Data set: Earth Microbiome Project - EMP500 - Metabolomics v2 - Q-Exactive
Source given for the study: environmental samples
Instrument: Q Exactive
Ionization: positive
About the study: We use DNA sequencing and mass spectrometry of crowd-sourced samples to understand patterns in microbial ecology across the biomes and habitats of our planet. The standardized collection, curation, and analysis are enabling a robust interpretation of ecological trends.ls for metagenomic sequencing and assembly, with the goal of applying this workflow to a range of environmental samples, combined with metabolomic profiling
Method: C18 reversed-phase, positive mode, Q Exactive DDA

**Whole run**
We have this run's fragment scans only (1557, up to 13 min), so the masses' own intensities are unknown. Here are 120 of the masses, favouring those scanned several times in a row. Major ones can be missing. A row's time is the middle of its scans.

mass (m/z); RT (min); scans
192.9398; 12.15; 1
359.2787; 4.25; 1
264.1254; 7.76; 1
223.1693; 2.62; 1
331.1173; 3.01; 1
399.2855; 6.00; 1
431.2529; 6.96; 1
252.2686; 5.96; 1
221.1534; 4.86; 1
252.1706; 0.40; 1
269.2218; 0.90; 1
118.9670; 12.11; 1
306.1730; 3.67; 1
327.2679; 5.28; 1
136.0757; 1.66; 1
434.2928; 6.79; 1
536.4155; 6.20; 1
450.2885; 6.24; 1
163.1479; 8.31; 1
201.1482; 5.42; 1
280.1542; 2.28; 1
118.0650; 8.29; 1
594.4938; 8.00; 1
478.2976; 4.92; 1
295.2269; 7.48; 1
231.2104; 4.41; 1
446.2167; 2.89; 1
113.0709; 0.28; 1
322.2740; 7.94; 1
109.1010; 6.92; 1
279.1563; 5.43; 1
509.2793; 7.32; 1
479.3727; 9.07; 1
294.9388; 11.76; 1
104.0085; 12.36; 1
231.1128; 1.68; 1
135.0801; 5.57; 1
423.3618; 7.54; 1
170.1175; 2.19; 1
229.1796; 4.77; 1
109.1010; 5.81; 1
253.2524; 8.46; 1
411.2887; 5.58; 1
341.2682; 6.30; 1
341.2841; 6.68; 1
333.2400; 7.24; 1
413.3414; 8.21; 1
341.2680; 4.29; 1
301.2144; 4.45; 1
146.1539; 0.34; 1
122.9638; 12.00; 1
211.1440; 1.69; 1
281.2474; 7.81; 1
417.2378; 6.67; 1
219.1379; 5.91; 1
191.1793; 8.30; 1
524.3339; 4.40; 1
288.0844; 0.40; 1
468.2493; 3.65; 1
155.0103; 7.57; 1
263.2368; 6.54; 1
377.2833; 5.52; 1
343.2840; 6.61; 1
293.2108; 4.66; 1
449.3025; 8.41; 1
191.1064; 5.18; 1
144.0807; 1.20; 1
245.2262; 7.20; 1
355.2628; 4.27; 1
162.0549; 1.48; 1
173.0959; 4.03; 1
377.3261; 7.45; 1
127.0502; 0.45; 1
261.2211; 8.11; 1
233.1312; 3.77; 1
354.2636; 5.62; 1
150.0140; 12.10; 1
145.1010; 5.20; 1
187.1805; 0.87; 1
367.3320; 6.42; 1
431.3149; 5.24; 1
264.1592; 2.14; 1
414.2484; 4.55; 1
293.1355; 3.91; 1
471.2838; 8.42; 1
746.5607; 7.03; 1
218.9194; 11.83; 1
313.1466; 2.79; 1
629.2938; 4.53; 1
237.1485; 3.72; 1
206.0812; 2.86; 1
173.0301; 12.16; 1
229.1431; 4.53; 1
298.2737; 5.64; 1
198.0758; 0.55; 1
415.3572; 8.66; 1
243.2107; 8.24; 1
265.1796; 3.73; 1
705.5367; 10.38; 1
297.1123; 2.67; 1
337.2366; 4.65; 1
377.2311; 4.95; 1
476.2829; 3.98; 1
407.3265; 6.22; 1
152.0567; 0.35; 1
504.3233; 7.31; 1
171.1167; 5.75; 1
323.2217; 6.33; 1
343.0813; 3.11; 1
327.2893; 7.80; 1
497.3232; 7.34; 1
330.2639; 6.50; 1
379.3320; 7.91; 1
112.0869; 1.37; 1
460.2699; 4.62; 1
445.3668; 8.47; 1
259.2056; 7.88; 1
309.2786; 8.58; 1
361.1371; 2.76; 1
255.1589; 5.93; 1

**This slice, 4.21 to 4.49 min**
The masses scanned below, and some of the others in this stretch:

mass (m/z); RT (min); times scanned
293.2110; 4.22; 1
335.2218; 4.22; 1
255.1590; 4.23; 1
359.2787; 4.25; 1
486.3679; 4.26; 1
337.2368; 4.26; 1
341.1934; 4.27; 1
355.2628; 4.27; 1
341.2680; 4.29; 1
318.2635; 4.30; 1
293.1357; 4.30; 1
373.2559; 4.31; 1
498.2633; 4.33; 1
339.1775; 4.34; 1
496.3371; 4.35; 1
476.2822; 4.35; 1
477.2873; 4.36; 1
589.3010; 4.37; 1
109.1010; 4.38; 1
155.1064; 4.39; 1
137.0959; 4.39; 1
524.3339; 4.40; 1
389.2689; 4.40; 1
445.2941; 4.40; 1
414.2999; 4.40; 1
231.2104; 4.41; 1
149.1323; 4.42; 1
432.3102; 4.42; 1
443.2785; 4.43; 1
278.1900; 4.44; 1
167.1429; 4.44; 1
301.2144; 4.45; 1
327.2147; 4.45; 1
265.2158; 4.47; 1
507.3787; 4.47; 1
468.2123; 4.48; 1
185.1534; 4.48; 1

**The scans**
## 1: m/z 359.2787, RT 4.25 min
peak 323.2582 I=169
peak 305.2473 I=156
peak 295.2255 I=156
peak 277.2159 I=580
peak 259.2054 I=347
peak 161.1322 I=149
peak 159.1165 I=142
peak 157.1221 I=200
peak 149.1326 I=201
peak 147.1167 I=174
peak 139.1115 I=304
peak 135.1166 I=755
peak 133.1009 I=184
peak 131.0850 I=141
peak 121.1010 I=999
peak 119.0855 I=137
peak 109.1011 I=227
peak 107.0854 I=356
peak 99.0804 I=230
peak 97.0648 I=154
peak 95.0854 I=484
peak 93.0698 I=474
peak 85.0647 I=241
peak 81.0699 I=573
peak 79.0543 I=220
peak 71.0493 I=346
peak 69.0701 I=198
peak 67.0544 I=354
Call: Ion C20H39O5+, likely [M+H]+ of C20H38O5; structure open.
Peak formulas, by exact mass:
- 323.2582: C20H35O3+
- 305.2473: C20H33O2+
- 277.2159: C18H29O2+
- 259.2054: C18H27O+
- 161.1322: C12H17+
- 159.1165: C12H15+
- 157.1221: C9H17O2+
- 149.1326: C11H17+
- 147.1167: C11H15+
- 139.1115: C9H15O+
- 135.1166: C10H15+
- 133.1009: C10H13+
- 131.0850: C10H11+
- 119.0855: C9H11+
- 109.1011: C8H13+
- 107.0854: C8H11+
- 99.0804: C6H11O+
- 97.0648: C6H9O+
- 95.0854: C7H11+
- 93.0698: C7H9+
- 85.0647: C5H9O+
- 81.0699: C6H9+
- 79.0543: C6H7+
- 71.0493: C4H7O+
- 69.0701: C5H9+
- 67.0544: C5H7+

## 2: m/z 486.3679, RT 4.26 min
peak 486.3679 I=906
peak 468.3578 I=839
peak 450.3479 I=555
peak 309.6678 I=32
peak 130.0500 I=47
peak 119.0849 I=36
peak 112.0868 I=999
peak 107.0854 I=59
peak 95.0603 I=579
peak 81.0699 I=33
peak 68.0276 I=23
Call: Ion C29H48N3O3+, likely [M+H]+ of C29H47N3O3; structure open. Class: Steroids and steroid derivatives.
Ranked candidates for C29H47N3O3 [M+H]+:
- 0.10 CC(CCC(=O)NCCc1cnc[nH]1)C1CCC2C3CC(O)C4CC(O)CCC4(C)C3CCC12C (in silico)
- 0.90 not listed
Peak formulas, by exact mass:
- 486.3679: C29H48N3O3+ precursor
- 468.3578: C29H46N3O2+
- 450.3479: C29H44N3O+
- 130.0500: C5H8NO3+
- 112.0868: C5H10N3+
- 107.0854: C8H11+
- 95.0603: C5H7N2+

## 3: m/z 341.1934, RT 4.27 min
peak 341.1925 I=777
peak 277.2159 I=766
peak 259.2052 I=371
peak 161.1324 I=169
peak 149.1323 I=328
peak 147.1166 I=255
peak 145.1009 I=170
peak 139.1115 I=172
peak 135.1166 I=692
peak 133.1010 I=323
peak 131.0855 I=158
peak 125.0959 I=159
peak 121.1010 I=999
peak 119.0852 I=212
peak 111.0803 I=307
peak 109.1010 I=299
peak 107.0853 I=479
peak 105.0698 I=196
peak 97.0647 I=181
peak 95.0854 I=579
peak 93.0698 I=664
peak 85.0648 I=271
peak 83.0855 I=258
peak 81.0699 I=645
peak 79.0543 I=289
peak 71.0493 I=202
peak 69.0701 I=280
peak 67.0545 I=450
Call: By mass alone: 161.1324 C12H17+, 149.1323 C11H17+, 147.1166 C11H15+, 145.1009 C11H13+, 139.1115 C9H15O+, 135.1166 C10H15+, 133.1010 C10H13+, 131.0855 C10H11+, 125.0959 C8H13O+, 119.0852 C9H11+, 111.0803 C7H11O+, 109.1010 C8H13+, 107.0853 C8H11+, 105.0698 C8H9+, 97.0647 C6H9O+, 95.0854 C7H11+, 93.0698 C7H9+, 85.0648 C5H9O+, 83.0855 C6H11+, 81.0699 C6H9+, 79.0543 C6H7+, 71.0493 C4H7O+, 69.0701 C5H9+, 67.0545 C5H7+.

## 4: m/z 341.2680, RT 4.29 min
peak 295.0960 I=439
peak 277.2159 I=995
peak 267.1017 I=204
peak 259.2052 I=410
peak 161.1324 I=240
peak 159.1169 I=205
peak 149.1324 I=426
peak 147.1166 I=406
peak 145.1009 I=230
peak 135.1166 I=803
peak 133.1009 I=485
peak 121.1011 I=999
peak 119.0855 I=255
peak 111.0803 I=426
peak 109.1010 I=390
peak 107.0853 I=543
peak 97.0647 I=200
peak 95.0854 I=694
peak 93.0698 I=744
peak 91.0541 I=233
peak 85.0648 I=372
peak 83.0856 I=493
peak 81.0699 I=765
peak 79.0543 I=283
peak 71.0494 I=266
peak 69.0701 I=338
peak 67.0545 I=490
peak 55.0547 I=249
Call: Elutes with scan 1, and the two masses fit one molecule, C20H38O5, as [M+H]+ there and [M+H-H2O]+ here. That would make the ion C20H37O4+.
Ranked candidates for C20H36O4 [M+H]+:
- 0.24 dimethyl (E)-octadec-9-enedioate, COC(=O)CCCCCCCC=CCCCCCCCC(=O)OC
- 0.76 not listed
Peak formulas, by exact mass:
- 277.2159: C18H29O2+
- 259.2052: C18H27O+
- 161.1324: C12H17+
- 159.1169: C12H15+
- 149.1324: C11H17+
- 147.1166: C11H15+
- 145.1009: C11H13+
- 135.1166: C10H15+
- 133.1009: C10H13+
- 119.0855: C9H11+
- 111.0803: C7H11O+
- 109.1010: C8H13+
- 107.0853: C8H11+
- 97.0647: C6H9O+
- 95.0854: C7H11+
- 93.0698: C7H9+
- 91.0541: C7H7+
- 85.0648: C5H9O+
- 83.0856: C6H11+
- 81.0699: C6H9+
- 79.0543: C6H7+
- 71.0494: C4H7O+
- 69.0701: C5H9+
- 67.0545: C5H7+
- 55.0547: C4H7+

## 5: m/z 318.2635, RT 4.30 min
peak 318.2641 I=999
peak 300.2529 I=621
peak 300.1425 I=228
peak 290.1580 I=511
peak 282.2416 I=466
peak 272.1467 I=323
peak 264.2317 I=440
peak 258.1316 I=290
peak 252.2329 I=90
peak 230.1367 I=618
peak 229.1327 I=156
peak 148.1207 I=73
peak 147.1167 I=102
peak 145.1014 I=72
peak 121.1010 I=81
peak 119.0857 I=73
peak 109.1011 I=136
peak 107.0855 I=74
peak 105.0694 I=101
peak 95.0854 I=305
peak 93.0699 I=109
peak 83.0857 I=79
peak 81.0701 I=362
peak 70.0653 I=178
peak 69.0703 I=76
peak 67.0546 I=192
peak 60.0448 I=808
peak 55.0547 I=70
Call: Best ion formula, uncertain: C17H36NO4+. Another ion of the same compound would help confirm this.
Peak formulas, by exact mass:
- 318.2641: C17H36NO4+ precursor
- 300.2529: C17H34NO3+
- 282.2416: C17H32NO2+
- 264.2317: C17H30NO+
- 252.2329: C16H30NO+
- 147.1167: C11H15+
- 145.1014: C11H13+
- 119.0857: C9H11+
- 109.1011: C8H13+
- 107.0855: C8H11+
- 105.0694: C8H9+
- 95.0854: C7H11+
- 93.0699: C7H9+
- 83.0857: C6H11+
- 81.0701: C6H9+
- 70.0653: C4H8N+
- 69.0703: C5H9+
- 67.0546: C5H7+
- 60.0448: C2H6NO+
- 55.0547: C4H7+

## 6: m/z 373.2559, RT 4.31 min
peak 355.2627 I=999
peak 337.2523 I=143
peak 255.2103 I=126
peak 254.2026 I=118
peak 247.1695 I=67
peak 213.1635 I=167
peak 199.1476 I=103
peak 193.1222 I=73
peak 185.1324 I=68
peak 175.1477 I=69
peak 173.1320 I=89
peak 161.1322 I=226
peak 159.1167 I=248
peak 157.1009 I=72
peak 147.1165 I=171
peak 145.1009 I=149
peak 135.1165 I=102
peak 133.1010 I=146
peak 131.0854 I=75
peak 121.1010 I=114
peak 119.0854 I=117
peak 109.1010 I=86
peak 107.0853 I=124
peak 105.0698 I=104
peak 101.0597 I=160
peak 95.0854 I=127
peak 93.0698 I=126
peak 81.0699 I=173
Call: By mass alone: 173.1320 C13H17+, 161.1322 C12H17+, 159.1167 C12H15+, 157.1009 C12H13+, 147.1165 C11H15+, 145.1009 C11H13+, 135.1165 C10H15+, 133.1010 C10H13+, 131.0854 C10H11+, 119.0854 C9H11+, 109.1010 C8H13+, 107.0853 C8H11+, 105.0698 C8H9+, 101.0597 C5H9O2+, 95.0854 C7H11+, 93.0698 C7H9+, 81.0699 C6H9+.

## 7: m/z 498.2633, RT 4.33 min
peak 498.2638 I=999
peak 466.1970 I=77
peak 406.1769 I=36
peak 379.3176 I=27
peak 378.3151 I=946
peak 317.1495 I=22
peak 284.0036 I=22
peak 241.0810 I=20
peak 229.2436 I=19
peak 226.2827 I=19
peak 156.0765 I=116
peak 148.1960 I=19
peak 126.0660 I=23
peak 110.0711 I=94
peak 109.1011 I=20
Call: Best ion formula, uncertain: C27H41NNaO4S+. Another ion of the same compound would help confirm this.

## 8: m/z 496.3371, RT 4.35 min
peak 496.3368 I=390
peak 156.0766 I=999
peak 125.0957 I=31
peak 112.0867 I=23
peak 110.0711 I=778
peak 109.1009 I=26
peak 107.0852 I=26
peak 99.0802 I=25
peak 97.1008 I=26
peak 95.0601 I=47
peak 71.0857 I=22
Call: Formula candidates: C26H46N3O6+, score 0.77. Top candidate: [M+H]+ of C26H45N3O6. Assuming C26H46N3O6+: peaks explained: 156.0766 C6H10N3O2+, 110.0711 C5H8N3+, 95.0601 C5H7N2+.

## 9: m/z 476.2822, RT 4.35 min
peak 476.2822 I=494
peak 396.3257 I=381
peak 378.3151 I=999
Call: Best ion formula, uncertain: C27H42NO4S+. A better scan would help confirm this.
Peak formulas, by exact mass:
- 476.2822: C27H42NO4S+ precursor
- 396.3257: C27H42NO+
- 378.3151: C27H40N+

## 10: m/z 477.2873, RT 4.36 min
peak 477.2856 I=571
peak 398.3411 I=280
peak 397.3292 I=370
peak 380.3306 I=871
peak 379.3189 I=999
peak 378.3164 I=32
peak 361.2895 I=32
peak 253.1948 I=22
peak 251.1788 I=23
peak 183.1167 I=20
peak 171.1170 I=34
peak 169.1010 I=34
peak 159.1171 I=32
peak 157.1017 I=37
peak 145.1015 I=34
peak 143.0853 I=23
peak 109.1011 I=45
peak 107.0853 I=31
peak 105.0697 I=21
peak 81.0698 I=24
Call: Best ion formula, uncertain: C27H42NO4S+. What was isolated is the M+1 isotope of that ion.

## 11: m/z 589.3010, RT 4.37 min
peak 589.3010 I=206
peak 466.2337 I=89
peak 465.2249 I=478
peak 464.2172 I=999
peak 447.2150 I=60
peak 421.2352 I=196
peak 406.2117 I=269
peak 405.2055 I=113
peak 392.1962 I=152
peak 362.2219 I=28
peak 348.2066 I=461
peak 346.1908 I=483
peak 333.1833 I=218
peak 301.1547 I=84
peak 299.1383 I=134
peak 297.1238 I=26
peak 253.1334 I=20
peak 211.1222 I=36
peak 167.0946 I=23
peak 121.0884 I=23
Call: Ion C33H41N4O6+, likely [M+H]+ of C33H40N4O6; structure open. Class: Tetrapyrroles and derivatives.
Ranked candidates for C33H40N4O6 [M+H]+:
- 0.10 CC=C1C(=CC2=NC(=Cc3[nH]c(CC4NC(=O)C(CC)=C4C)c(C)c3CCC(=O)O)C(CCC(=O)O)=C2C)NC(=O)C1C (in silico)
- 0.90 not listed
Peak formulas, by exact mass:
- 589.3010: C33H41N4O6+ precursor
- 466.2337: C26H32N3O5+
- 465.2249: C26H31N3O5+•
- 464.2172: C26H30N3O5+
- 421.2352: C25H31N3O3+•
- 406.2117: C24H28N3O3+
- 405.2055: C26H29O4+
- 392.1962: C23H26N3O3+
- 348.2066: C22H26N3O+
- 346.1908: C22H24N3O+
- 333.1833: C21H23N3O+•
- 301.1547: C17H21N2O3+
- 299.1383: C17H19N2O3+

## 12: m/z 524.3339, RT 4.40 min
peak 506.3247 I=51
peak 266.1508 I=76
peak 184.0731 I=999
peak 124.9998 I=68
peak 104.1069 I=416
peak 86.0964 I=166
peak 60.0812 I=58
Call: Ion C25H51NO8P+, likely [M+H]+ of C25H50NO8P; structure open. Class: Glycerophospholipids.
Peak formulas, by exact mass:
- 506.3247: C25H49NO7P+
- 266.1508: C11H25NO4P+
- 184.0731: C5H15NO4P+
- 124.9998: C2H6O4P+
- 104.1069: C5H14NO+
- 86.0964: C5H12N+
- 60.0812: C3H10N+

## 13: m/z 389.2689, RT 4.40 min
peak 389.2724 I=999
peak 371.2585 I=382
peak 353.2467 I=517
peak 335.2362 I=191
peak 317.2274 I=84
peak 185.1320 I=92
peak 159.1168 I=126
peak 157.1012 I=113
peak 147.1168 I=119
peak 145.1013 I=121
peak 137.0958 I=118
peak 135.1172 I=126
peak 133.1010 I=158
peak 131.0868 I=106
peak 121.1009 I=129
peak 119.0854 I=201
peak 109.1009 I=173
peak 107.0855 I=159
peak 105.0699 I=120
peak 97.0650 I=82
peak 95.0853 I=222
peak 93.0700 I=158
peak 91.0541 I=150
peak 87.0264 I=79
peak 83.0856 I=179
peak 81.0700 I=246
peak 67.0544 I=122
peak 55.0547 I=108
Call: Precursor loses H2O to 371.2585, 2 H2O to 353.2467, 3 H2O to 335.2362. By mass alone: 159.1168 C12H15+, 157.1012 C12H13+, 147.1168 C11H15+, 145.1013 C11H13+, 137.0958 C9H13O+, 135.1172 C10H15+, 133.1010 C10H13+, 119.0854 C9H11+, 109.1009 C8H13+, 107.0855 C8H11+, 105.0699 C8H9+, 97.0650 C6H9O+, 95.0853 C7H11+, 93.0700 C7H9+, 91.0541 C7H7+, 83.0856 C6H11+, 81.0700 C6H9+, 67.0544 C5H7+, 55.0547 C4H7+.

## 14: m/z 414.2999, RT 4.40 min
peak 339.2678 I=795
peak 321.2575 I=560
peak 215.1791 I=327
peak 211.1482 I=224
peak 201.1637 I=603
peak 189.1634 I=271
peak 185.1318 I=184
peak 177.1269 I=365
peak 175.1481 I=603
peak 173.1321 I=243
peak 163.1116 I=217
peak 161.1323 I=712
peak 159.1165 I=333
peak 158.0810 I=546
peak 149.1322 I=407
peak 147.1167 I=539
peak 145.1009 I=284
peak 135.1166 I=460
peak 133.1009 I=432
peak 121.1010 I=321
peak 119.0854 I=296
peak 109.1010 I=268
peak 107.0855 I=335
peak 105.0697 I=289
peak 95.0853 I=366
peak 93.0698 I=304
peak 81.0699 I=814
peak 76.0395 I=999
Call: Composition C26H40NO3+; not identified further. Class: Steroids and steroid derivatives.
Peak formulas, by exact mass:
- 339.2678: C24H35O+
- 321.2575: C24H33+
- 215.1791: C16H23+
- 211.1482: C16H19+
- 201.1637: C15H21+
- 189.1634: C14H21+
- 185.1318: C14H17+
- 177.1269: C12H17O+
- 175.1481: C13H19+
- 173.1321: C13H17+
- 163.1116: C11H15O+
- 161.1323: C12H17+
- 159.1165: C12H15+
- 158.0810: C7H12NO3+
- 149.1322: C11H17+
- 147.1167: C11H15+
- 145.1009: C11H13+
- 135.1166: C10H15+
- 133.1009: C10H13+
- 119.0854: C9H11+
- 109.1010: C8H13+
- 107.0855: C8H11+
- 105.0697: C8H9+
- 95.0853: C7H11+
- 93.0698: C7H9+
- 81.0699: C6H9+
- 76.0395: C2H6NO2+

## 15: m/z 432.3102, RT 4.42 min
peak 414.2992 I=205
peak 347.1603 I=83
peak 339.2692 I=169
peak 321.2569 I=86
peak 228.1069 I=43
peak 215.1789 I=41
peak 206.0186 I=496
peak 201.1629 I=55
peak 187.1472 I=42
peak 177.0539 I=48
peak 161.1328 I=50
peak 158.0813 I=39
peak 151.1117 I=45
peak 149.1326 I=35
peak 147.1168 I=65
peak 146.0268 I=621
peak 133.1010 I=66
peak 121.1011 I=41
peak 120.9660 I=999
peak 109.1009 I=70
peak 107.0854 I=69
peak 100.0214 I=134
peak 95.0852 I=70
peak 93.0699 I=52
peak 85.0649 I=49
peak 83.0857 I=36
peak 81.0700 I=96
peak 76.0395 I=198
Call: Best ion formula, uncertain: C26H42NO4+. Much of the strong signal is not assigned to this ion.

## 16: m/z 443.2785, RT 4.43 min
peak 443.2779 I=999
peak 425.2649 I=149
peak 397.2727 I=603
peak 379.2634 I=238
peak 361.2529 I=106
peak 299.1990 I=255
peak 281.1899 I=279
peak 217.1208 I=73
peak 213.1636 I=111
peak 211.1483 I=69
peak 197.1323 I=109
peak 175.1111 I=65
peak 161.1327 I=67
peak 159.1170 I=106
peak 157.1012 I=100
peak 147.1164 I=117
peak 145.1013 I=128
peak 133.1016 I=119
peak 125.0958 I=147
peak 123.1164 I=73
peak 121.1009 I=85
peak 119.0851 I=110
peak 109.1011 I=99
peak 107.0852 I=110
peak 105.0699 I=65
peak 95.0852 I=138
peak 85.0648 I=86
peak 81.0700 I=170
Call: Composition C27H39O5+; not identified further.
Peak formulas, by exact mass:
- 443.2779: C27H39O5+ precursor
- 397.2727: C26H37O3+
- 379.2634: C26H35O2+
- 361.2529: C26H33O+
- 281.1899: C20H25O+
- 213.1636: C16H21+
- 211.1483: C16H19+
- 197.1323: C15H17+
- 175.1111: C12H15O+
- 161.1327: C12H17+
- 159.1170: C12H15+
- 157.1012: C12H13+
- 147.1164: C11H15+
- 145.1013: C11H13+
- 133.1016: C10H13+
- 125.0958: C8H13O+
- 123.1164: C9H15+
- 119.0851: C9H11+
- 109.1011: C8H13+
- 107.0852: C8H11+
- 105.0699: C8H9+
- 95.0852: C7H11+
- 85.0648: C5H9O+
- 81.0700: C6H9+

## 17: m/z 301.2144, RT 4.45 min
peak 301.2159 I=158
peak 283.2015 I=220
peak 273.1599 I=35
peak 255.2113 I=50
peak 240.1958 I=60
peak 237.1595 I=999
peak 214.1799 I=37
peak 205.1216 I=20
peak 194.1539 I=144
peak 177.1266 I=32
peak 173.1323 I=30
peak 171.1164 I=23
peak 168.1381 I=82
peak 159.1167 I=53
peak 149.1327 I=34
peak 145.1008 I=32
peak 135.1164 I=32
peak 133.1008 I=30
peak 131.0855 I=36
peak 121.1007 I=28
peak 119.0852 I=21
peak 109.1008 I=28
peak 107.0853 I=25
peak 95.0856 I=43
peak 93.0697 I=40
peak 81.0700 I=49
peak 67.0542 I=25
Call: By mass alone: 159.1167 C12H15+.

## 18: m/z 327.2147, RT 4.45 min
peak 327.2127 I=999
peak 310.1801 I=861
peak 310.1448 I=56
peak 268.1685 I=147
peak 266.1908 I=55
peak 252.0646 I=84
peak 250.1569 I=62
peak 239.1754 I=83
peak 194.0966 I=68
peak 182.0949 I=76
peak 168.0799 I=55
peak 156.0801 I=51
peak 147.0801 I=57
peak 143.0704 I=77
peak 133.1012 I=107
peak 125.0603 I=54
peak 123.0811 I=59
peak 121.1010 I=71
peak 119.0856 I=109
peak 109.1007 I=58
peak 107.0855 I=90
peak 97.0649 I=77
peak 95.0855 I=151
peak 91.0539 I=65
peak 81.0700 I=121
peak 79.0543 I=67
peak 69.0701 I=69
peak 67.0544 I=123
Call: By mass alone: 133.1012 C10H13+, 119.0856 C9H11+, 109.1007 C8H13+, 107.0855 C8H11+, 97.0649 C6H9O+, 95.0855 C7H11+, 91.0539 C7H7+, 81.0700 C6H9+, 79.0543 C6H7+, 69.0701 C5H9+, 67.0544 C5H7+.

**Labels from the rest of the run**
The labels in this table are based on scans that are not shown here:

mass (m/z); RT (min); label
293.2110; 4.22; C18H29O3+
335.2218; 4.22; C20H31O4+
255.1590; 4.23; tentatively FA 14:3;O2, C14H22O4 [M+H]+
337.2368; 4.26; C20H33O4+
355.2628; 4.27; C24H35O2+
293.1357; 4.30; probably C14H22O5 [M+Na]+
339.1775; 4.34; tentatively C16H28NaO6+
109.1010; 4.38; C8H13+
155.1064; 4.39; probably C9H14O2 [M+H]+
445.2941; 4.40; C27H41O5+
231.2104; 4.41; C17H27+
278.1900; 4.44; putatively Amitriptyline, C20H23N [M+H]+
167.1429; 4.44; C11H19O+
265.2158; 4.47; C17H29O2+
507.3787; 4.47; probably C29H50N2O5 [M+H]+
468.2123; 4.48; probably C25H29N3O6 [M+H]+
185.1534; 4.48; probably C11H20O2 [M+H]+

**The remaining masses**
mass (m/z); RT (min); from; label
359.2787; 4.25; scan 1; probably C20H38O5 [M+H]+
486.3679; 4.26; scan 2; probably C29H47N3O3 [M+H]+
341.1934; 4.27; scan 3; unknown
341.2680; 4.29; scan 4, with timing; probably [M+H-H2O]+ of the molecule that gives 359.2787 (C20H38O5)
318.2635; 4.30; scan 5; tentatively C17H36NO4+
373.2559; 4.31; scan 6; unknown
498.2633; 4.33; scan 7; tentatively C27H41NNaO4S+
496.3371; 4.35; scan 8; unknown
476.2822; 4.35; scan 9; tentatively C27H42NO4S+
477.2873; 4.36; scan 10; perhaps an isotope peak of C27H42NO4S+
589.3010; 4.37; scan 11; probably C33H40N4O6 [M+H]+
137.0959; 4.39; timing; probably [M+H-H2O]+ of the molecule that gives 155.1064 (C9H14O2)
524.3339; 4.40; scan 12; probably C25H50NO8P [M+H]+
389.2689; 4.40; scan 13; unknown
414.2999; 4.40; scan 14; C26H40NO3+
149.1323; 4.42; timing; probably [M+H-2H2O]+ of the molecule that gives 185.1534 (C11H20O2)
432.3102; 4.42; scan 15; tentatively C26H42NO4+ (the spectrum may be mixed)
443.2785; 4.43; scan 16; C27H39O5+
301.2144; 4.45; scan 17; unknown
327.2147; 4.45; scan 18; unknown

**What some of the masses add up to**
- At 4.25 min, 2 masses probably come from one molecule, C20H38O5: 359.2787 [M+H]+ and 341.2680 [M+H-H2O]+.
- At 4.39 min, 2 masses probably come from one molecule, C9H14O2: 155.1064 [M+H]+ and 137.0959 [M+H-H2O]+.
- At 4.48 min, 2 masses probably come from one molecule, C11H20O2: 185.1534 [M+H]+ and 149.1323 [M+H-2H2O]+.